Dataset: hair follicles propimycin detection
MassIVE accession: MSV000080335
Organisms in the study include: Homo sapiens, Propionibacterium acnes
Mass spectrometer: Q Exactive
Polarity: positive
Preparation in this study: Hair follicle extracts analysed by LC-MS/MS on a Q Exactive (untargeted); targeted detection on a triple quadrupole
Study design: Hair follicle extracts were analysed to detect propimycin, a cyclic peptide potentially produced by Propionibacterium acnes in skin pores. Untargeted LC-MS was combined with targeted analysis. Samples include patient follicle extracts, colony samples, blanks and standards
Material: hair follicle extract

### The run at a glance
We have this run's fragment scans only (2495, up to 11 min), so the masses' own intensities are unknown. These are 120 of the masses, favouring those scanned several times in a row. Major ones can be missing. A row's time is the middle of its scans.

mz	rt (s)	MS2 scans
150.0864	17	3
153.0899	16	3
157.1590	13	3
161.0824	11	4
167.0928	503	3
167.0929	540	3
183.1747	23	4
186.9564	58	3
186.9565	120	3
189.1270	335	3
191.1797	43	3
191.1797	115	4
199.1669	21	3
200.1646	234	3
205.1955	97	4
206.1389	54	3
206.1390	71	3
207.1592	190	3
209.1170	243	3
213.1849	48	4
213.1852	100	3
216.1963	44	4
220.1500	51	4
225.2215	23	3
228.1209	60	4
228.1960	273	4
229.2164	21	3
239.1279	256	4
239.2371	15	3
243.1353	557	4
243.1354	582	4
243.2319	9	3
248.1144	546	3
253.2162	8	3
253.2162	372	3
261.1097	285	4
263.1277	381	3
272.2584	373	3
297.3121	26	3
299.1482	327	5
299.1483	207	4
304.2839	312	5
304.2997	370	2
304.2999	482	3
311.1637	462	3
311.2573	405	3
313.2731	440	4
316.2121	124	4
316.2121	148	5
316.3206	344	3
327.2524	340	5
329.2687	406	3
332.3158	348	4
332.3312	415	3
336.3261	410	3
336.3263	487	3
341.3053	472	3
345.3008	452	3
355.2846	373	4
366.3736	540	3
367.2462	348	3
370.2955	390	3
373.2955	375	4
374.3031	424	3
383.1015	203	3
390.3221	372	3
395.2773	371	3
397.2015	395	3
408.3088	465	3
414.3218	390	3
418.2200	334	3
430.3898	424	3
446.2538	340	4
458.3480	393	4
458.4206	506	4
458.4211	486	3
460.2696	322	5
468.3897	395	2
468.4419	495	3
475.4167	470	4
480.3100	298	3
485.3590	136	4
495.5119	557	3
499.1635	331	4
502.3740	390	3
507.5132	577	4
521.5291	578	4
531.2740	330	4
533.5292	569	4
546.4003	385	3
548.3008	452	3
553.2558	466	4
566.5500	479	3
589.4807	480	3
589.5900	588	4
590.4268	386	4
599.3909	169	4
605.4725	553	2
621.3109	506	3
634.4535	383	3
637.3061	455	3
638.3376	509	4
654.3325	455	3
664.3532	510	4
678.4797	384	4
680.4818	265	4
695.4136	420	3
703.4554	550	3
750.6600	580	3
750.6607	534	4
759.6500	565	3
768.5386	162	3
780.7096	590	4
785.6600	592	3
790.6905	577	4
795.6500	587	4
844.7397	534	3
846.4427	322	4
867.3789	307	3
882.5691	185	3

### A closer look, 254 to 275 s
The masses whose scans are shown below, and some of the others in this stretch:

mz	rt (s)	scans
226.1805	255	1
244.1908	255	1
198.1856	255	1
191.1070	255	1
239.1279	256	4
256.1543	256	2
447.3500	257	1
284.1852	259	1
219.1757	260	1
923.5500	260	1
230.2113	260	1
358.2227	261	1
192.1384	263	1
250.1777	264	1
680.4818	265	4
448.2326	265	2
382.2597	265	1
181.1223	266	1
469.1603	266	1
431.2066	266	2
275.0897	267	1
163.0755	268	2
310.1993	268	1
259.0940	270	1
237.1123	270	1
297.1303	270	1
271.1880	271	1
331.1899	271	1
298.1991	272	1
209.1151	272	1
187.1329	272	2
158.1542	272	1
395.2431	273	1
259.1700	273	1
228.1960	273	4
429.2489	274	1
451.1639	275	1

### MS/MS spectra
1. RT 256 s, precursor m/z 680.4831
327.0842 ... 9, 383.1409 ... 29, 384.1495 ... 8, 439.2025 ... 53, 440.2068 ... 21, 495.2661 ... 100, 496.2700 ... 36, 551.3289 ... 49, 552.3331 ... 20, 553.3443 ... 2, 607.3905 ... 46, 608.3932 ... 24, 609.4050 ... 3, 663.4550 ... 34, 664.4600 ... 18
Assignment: Likely Tris(2,4-di-tert-butylphenyl)phosphate, CC(C)(C)c1ccc(OP(=O)(Oc2ccc(C(C)(C)C)cc2C(C)(C)C)Oc2ccc(C(C)(C)C)cc2C(C)(C)C)c(C(C)(C)C)c1 (C42H63O4P, [M+NH4]+). Class: Organic phosphoric acids and derivatives.
Peak formulas, by exact mass: m/z 664.4600 C42H65O4P+•; m/z 663.4550 C42H64O4P+ (NH3 lost); m/z 607.3905 C38H56O4P+ (C4H11N lost); m/z 551.3289 C34H48O4P+; m/z 495.2661 C30H40O4P+; m/z 439.2025 C26H32O4P+; m/z 383.1409 C22H24O4P+
Possible structures for C42H63O4P [M+NH4]+ (probability): Tris(2,4-di-tert-butylphenyl)phosphate, CC(C)(C)c1ccc(OP(=O)(Oc2ccc(C(C)(C)C)cc2C(C)(C)C)Oc2ccc(C(C)(C)C)cc2C(C)(C)C)c(C(C)(C)C)c1: 0.86; not listed: 0.14

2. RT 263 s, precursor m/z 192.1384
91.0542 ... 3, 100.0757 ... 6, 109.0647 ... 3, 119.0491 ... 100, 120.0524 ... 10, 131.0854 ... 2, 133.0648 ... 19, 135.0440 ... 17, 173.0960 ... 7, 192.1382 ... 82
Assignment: Composition C12H18NO+; not identified further.
Peak formulas, by exact mass: m/z 192.1382 precursor; m/z 133.0648 C9H9O+ (C3H9N lost); m/z 119.0491 C8H7O+ (C4H11N lost); m/z 100.0757 C5H10NO+ (C7H8 lost)

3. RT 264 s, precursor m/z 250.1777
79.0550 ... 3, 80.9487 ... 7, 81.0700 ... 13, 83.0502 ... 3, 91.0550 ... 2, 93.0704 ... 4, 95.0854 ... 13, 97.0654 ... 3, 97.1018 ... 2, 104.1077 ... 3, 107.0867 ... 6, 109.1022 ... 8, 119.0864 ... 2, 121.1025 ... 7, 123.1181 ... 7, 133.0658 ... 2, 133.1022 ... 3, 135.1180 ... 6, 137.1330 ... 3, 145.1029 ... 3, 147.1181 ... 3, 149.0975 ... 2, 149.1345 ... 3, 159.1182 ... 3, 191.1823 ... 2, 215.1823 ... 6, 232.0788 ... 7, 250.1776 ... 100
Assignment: Composition C13H25NNaO2+; not identified further. Another ion of the same compound would help confirm this.

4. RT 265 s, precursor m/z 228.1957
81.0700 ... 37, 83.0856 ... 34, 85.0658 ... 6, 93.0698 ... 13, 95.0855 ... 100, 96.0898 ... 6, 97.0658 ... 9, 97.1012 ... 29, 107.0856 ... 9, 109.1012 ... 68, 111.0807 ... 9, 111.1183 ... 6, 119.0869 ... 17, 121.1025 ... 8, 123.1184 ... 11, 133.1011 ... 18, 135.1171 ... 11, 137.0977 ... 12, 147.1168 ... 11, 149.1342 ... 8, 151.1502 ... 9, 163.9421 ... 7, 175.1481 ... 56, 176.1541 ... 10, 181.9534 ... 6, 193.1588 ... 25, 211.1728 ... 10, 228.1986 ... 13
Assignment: Composition C13H26NO2+; not identified further. Class: Fatty Acyls.
Peak formulas, by exact mass: m/z 228.1986 precursor; m/z 193.1588 C13H21O+ (H2O + NH3 lost); m/z 175.1481 C13H19+ (2 H2O + NH3 lost); m/z 147.1168 C11H15+; m/z 133.1011 C10H13+; m/z 111.0807 C7H11O+; m/z 109.1012 C8H13+; m/z 107.0856 C8H11+; m/z 97.1012 C7H13+; m/z 97.0658 C6H9O+; m/z 95.0855 C7H11+; m/z 93.0698 C7H9+; m/z 85.0658 C5H9O+; m/z 83.0856 C6H11+; m/z 81.0700 C6H9+

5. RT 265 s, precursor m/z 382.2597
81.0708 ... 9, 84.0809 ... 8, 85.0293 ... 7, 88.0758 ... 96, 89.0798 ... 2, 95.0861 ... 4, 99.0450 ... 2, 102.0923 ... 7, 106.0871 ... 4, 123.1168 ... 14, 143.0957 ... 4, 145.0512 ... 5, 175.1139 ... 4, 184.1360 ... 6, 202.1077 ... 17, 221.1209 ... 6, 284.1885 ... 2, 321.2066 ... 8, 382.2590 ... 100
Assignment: Tentative composition C21H36NO5+.
Peak formulas, by exact mass: m/z 382.2590 precursor; m/z 321.2066 C19H29O4+ (C2H7NO lost); m/z 202.1077 C9H16NO4+; m/z 106.0871 C4H12NO2+; m/z 102.0923 C5H12NO+; m/z 88.0758 C4H10NO+; m/z 85.0293 C4H5O2+; m/z 84.0809 C5H10N+; m/z 81.0708 C6H9+

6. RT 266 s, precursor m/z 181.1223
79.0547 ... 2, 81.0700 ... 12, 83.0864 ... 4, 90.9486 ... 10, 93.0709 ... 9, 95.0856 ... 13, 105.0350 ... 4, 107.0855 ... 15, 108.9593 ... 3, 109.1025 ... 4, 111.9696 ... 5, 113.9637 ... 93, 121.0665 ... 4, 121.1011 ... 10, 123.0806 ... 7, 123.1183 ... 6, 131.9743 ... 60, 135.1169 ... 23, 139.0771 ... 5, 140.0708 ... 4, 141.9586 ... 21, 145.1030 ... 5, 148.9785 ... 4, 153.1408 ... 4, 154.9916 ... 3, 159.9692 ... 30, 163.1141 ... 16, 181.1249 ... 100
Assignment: Small ions: 123.0806 C8H11O+, 107.0855 C8H11+, 95.0856 C7H11+, 81.0700 C6H9+.

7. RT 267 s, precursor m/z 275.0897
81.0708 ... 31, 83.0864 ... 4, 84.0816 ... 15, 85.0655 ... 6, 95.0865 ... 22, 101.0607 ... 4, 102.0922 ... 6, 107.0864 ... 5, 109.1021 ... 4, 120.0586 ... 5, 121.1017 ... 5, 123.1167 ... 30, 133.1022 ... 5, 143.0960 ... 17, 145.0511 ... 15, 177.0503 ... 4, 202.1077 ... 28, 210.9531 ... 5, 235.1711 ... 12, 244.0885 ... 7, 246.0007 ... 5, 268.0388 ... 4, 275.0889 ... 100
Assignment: Small ions: 133.1022 C10H13+, 109.1021 C8H13+, 107.0864 C8H11+, 102.0922 C5H12NO+, 95.0865 C7H11+, 85.0655 C5H9O+, 84.0816 C5H10N+, 83.0864 C6H11+, 81.0708 C6H9+. Possible markers: 84.0816 (lysine or pipecolate immonium).

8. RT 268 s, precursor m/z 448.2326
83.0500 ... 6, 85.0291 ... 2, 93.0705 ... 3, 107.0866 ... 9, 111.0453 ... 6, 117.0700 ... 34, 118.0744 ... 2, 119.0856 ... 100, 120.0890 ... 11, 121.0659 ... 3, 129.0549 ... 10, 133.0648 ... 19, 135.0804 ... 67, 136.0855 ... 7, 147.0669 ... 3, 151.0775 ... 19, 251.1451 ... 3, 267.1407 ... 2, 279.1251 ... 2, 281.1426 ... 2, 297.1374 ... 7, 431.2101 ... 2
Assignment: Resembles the [M+NH4]+ spectrum of Eplerenone (COC(=O)C1C=C2CC(=O)CCC2(C)C23OC2CC2(C)C(CCC24CCC(=O)O4)C13, m/z 432.2381); the precursor differs by +O. Likely C24H30O7, observed as [M+NH4]+. The scaffold is a hypothesis.
Peak formulas, by exact mass: m/z 135.0804 C9H11O+; m/z 133.0648 C9H9O+; m/z 129.0549 C6H9O3+; m/z 119.0856 C9H11+; m/z 107.0866 C8H11+; m/z 85.0291 C4H5O2+; m/z 83.0500 C5H7O+

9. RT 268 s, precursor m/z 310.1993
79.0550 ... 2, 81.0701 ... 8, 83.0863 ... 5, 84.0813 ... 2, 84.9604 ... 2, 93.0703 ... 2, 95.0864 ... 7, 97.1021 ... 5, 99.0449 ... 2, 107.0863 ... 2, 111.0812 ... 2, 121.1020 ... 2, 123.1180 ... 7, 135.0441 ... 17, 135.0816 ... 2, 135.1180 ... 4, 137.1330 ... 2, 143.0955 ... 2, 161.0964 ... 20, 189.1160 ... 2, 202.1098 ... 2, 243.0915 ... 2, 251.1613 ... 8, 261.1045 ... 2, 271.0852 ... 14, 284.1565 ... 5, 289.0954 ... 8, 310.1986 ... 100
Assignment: Ion C15H29NNaO4+, likely [M+Na]+ of C15H29NO4; structure open. Another ion of the same compound would help confirm this.
Peak formulas, by exact mass: m/z 310.1986 precursor; m/z 251.1613 C13H24NaO3+ (C2H5NO lost); m/z 161.0964 C11H13O+; m/z 137.1330 C10H17+; m/z 135.0441 C8H7O2+; m/z 111.0812 C7H11O+; m/z 107.0863 C8H11+; m/z 99.0449 C5H7O2+; m/z 97.1021 C7H13+; m/z 95.0864 C7H11+; m/z 93.0703 C7H9+; m/z 84.0813 C5H10N+; m/z 83.0863 C6H11+; m/z 81.0701 C6H9+; m/z 79.0550 C6H7+

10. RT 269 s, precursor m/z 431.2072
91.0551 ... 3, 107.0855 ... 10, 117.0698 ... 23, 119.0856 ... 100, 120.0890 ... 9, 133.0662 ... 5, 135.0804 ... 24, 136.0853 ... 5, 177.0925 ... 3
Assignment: Elutes with scan 8, and together they fit one molecule, C24H30O7, as [M+NH4]+ there and [M+H]+ here. So this ion is probably C24H31O7+.
Peak formulas, by exact mass: m/z 135.0804 C9H11O+; m/z 119.0856 C9H11+; m/z 117.0698 C9H9+; m/z 107.0855 C8H11+

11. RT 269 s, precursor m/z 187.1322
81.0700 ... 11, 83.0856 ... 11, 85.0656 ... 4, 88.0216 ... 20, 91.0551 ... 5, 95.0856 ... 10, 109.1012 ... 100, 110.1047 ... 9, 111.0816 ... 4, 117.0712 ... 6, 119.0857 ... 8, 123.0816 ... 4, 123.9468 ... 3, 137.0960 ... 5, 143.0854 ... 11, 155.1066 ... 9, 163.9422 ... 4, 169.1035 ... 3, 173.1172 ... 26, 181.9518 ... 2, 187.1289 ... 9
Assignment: Ion C10H19O3+, likely [M+H]+ of C10H18O3; structure open.
Peak formulas, by exact mass: m/z 173.1172 C9H17O3+ (CH2 lost); m/z 155.1066 C9H15O2+ (CH4O lost); m/z 137.0960 C9H13O+; m/z 119.0857 C9H11+; m/z 109.1012 C8H13+ (C2H6O3 lost); m/z 95.0856 C7H11+ (C3H8O3 lost); m/z 91.0551 C7H7+; m/z 85.0656 C5H9O+; m/z 83.0856 C6H11+; m/z 81.0700 C6H9+
Possible structures for C10H18O3 [M+H]+ (probability): Methyl 9-oxononanoate, COC(=O)CCCCCCCC=O: 0.29; not listed: 0.71

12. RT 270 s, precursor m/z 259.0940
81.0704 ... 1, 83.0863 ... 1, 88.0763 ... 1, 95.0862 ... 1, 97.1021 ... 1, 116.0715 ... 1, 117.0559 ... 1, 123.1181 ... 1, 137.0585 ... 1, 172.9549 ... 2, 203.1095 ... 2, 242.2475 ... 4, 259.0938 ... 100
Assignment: Tentative composition C13H16NaO4+. A better scan would help confirm this.

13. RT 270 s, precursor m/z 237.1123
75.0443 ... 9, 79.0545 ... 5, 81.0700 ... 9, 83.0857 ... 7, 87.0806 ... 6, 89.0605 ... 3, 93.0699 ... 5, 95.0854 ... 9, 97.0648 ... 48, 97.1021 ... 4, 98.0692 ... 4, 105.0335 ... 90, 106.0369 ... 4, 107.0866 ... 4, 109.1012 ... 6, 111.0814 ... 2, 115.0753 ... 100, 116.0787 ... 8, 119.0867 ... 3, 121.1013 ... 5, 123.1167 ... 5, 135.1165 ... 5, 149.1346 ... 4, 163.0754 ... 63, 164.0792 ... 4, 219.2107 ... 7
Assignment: Ion C13H17O4+, likely [M+H]+ of C13H16O4; structure open. Class: Benzene and substituted derivatives.
Peak formulas, by exact mass: m/z 163.0754 C10H11O2+ (C3H6O2 lost); m/z 115.0753 C6H11O2+; m/z 109.1012 C8H13+; m/z 105.0335 C7H5O+; m/z 97.1021 C7H13+; m/z 97.0648 C6H9O+; m/z 95.0854 C7H11+; m/z 93.0699 C7H9+; m/z 87.0806 C5H11O+; m/z 83.0857 C6H11+; m/z 81.0700 C6H9+; m/z 79.0545 C6H7+; m/z 75.0443 C3H7O2+

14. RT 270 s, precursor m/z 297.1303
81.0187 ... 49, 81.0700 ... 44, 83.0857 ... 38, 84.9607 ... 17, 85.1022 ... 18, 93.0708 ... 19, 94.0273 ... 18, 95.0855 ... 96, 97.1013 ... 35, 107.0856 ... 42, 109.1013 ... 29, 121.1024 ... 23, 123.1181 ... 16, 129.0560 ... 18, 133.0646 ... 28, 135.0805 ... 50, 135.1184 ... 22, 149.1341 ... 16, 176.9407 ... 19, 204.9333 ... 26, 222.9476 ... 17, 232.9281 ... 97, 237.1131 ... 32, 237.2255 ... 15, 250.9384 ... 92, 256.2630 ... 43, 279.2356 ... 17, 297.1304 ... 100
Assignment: Tentative composition C13H22NaO6+. This spectrum alone may not be enough to confirm it.
Peak formulas, by exact mass: m/z 297.1304 precursor; m/z 237.1131 C13H17O4+; m/z 135.0805 C9H11O+; m/z 133.0646 C9H9O+; m/z 109.1013 C8H13+; m/z 107.0856 C8H11+; m/z 97.1013 C7H13+; m/z 95.0855 C7H11+; m/z 93.0708 C7H9+; m/z 85.1022 C6H13+; m/z 83.0857 C6H11+; m/z 81.0700 C6H9+

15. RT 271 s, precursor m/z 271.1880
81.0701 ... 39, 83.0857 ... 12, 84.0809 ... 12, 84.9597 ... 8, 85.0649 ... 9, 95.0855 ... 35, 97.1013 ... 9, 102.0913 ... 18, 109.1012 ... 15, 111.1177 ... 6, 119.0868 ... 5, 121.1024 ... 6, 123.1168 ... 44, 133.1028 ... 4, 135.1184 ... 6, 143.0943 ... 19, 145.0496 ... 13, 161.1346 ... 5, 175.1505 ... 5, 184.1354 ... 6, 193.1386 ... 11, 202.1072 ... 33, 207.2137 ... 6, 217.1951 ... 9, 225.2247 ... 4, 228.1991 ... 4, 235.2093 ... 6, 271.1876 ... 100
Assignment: Small ions: 84.0809 C5H10N+. Possible markers: 84.0809 (lysine or pipecolate immonium).

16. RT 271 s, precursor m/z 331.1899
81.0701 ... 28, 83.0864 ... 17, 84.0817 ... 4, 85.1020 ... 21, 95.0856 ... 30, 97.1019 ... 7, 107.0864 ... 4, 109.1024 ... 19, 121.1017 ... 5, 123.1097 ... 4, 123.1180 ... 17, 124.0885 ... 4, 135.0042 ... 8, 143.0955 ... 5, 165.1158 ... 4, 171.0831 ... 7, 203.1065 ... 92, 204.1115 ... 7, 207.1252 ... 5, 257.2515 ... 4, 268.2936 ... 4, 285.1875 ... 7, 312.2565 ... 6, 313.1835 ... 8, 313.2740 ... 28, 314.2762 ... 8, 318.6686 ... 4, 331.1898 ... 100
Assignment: Composition C20H27O4+; not identified further.
Peak formulas, by exact mass: m/z 331.1898 precursor; m/z 203.1065 C13H15O2+; m/z 107.0864 C8H11+; m/z 97.1019 C7H13+; m/z 95.0856 C7H11+; m/z 85.1020 C6H13+; m/z 83.0864 C6H11+; m/z 81.0701 C6H9+

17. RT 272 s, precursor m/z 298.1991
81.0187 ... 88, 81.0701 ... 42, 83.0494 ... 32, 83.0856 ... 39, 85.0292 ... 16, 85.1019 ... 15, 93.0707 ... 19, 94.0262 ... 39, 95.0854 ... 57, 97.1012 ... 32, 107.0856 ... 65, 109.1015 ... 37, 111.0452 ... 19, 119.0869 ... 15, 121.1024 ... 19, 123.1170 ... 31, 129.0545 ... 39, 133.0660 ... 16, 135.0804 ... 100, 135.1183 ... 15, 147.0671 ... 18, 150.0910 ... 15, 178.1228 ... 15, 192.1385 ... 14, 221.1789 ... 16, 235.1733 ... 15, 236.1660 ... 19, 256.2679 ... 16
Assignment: Tentative composition C14H29NNaO4+. Another ion of the same compound would help confirm this.
Peak formulas, by exact mass: m/z 192.1385 C12H18NO+; m/z 178.1228 C11H16NO+; m/z 150.0910 C9H12NO+; m/z 135.0804 C9H11O+; m/z 129.0545 C6H9O3+; m/z 109.1015 C8H13+; m/z 107.0856 C8H11+; m/z 97.1012 C7H13+; m/z 95.0854 C7H11+; m/z 94.0262 C3H5NNaO+; m/z 93.0707 C7H9+; m/z 85.1019 C6H13+; m/z 85.0292 C4H5O2+; m/z 83.0856 C6H11+; m/z 83.0494 C5H7O+; m/z 81.0701 C6H9+

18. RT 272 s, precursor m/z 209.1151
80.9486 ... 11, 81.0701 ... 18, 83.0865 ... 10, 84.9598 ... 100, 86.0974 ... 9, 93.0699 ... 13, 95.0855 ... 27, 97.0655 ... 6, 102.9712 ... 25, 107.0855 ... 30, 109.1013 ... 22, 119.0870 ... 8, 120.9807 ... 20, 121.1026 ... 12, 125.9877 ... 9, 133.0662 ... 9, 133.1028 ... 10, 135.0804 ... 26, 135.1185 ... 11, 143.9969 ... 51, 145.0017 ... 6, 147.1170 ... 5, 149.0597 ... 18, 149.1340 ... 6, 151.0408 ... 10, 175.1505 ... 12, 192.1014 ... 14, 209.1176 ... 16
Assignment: Appears at about the same time as scan 11, and together they fit one molecule, C10H18O3, as [M+H]+ there and [M+Na]+ here. The ion is then C10H18NaO3+.

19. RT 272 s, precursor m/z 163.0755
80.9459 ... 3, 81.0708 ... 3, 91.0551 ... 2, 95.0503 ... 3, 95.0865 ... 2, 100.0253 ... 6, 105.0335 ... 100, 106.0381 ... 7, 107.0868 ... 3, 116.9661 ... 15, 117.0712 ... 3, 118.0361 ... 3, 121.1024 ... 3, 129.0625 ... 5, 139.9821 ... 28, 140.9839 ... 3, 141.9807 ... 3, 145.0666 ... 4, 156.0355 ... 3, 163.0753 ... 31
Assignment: Composition C10H11O2+; not identified further. May be an in-source fragment.
Peak formulas, by exact mass: m/z 163.0753 precursor; m/z 105.0335 C7H5O+ (C3H6O lost)

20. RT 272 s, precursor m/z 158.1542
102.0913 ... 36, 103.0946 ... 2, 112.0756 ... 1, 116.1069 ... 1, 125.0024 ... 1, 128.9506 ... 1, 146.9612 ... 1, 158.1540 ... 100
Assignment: Ion C9H20NO+, likely [M+H]+ of C9H19NO; structure open.
Peak formulas, by exact mass: m/z 158.1540 precursor; m/z 102.0913 C5H12NO+ (C4H8 lost)

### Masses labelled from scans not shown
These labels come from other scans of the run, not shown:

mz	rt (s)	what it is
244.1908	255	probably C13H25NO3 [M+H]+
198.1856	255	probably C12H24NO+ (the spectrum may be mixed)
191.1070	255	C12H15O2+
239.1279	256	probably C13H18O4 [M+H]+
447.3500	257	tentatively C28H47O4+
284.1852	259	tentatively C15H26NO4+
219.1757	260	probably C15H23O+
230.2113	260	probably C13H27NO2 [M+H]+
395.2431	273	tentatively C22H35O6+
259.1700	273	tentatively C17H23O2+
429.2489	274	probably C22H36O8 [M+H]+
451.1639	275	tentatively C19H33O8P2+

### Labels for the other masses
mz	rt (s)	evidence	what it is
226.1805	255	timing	probably [M+H-H2O]+ of the molecule that gives 244.1908 (C13H25NO3)
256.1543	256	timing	probably [M+NH4]+ of the molecule that gives 239.1279 (C13H18O4)
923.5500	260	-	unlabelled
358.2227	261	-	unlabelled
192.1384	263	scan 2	C12H18NO+
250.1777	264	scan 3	probably C13H25NNaO2+
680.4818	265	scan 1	likely Tris(2,4-di-tert-butylphenyl)phosphate, C42H63O4P [M+NH4]+, usually a lab contaminant
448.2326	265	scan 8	probably C24H30O7 [M+NH4]+
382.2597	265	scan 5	tentatively C21H36NO5+
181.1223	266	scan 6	unlabelled
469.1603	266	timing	probably [M+K]+ of the molecule that gives 448.2326 (C24H30O7)
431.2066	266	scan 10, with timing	probably [M+H]+ of the molecule that gives 448.2326 (C24H30O7)
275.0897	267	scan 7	unlabelled
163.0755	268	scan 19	probably C10H11O2+
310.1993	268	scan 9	probably C15H29NO4 [M+Na]+
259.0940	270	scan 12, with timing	probably [M+Na]+ of the molecule that gives 237.1123 (C13H16O4)
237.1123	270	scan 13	probably C13H16O4 [M+H]+
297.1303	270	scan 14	tentatively C13H22NaO6+
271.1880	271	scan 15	unlabelled
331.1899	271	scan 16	C20H27O4+
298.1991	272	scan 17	tentatively C14H29NNaO4+
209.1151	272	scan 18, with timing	probably [M+Na]+ of the molecule that gives 187.1329 (C10H18O3)
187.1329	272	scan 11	probably C10H18O3 [M+H]+
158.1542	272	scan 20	probably C9H19NO [M+H]+
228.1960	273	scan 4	C13H26NO2+

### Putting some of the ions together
- At 255 s, 2 masses probably come from one molecule, C13H25NO3: 244.1908 [M+H]+ and 226.1805 [M+H-H2O]+.
- At 256 s, 2 masses probably come from one molecule, C13H18O4: 239.1279 [M+H]+ and 256.1543 [M+NH4]+.
- At 265 s, 3 masses probably come from one molecule, C24H30O7: 448.2326 [M+NH4]+, 431.2066 [M+H]+ and 469.1603 [M+K]+.
- At 270 s, 2 masses probably come from one molecule, C13H16O4: 237.1123 [M+H]+ and 259.0940 [M+Na]+.
- At 272 s, 2 masses probably come from one molecule, C10H18O3: 187.1329 [M+H]+ and 209.1151 [M+Na]+.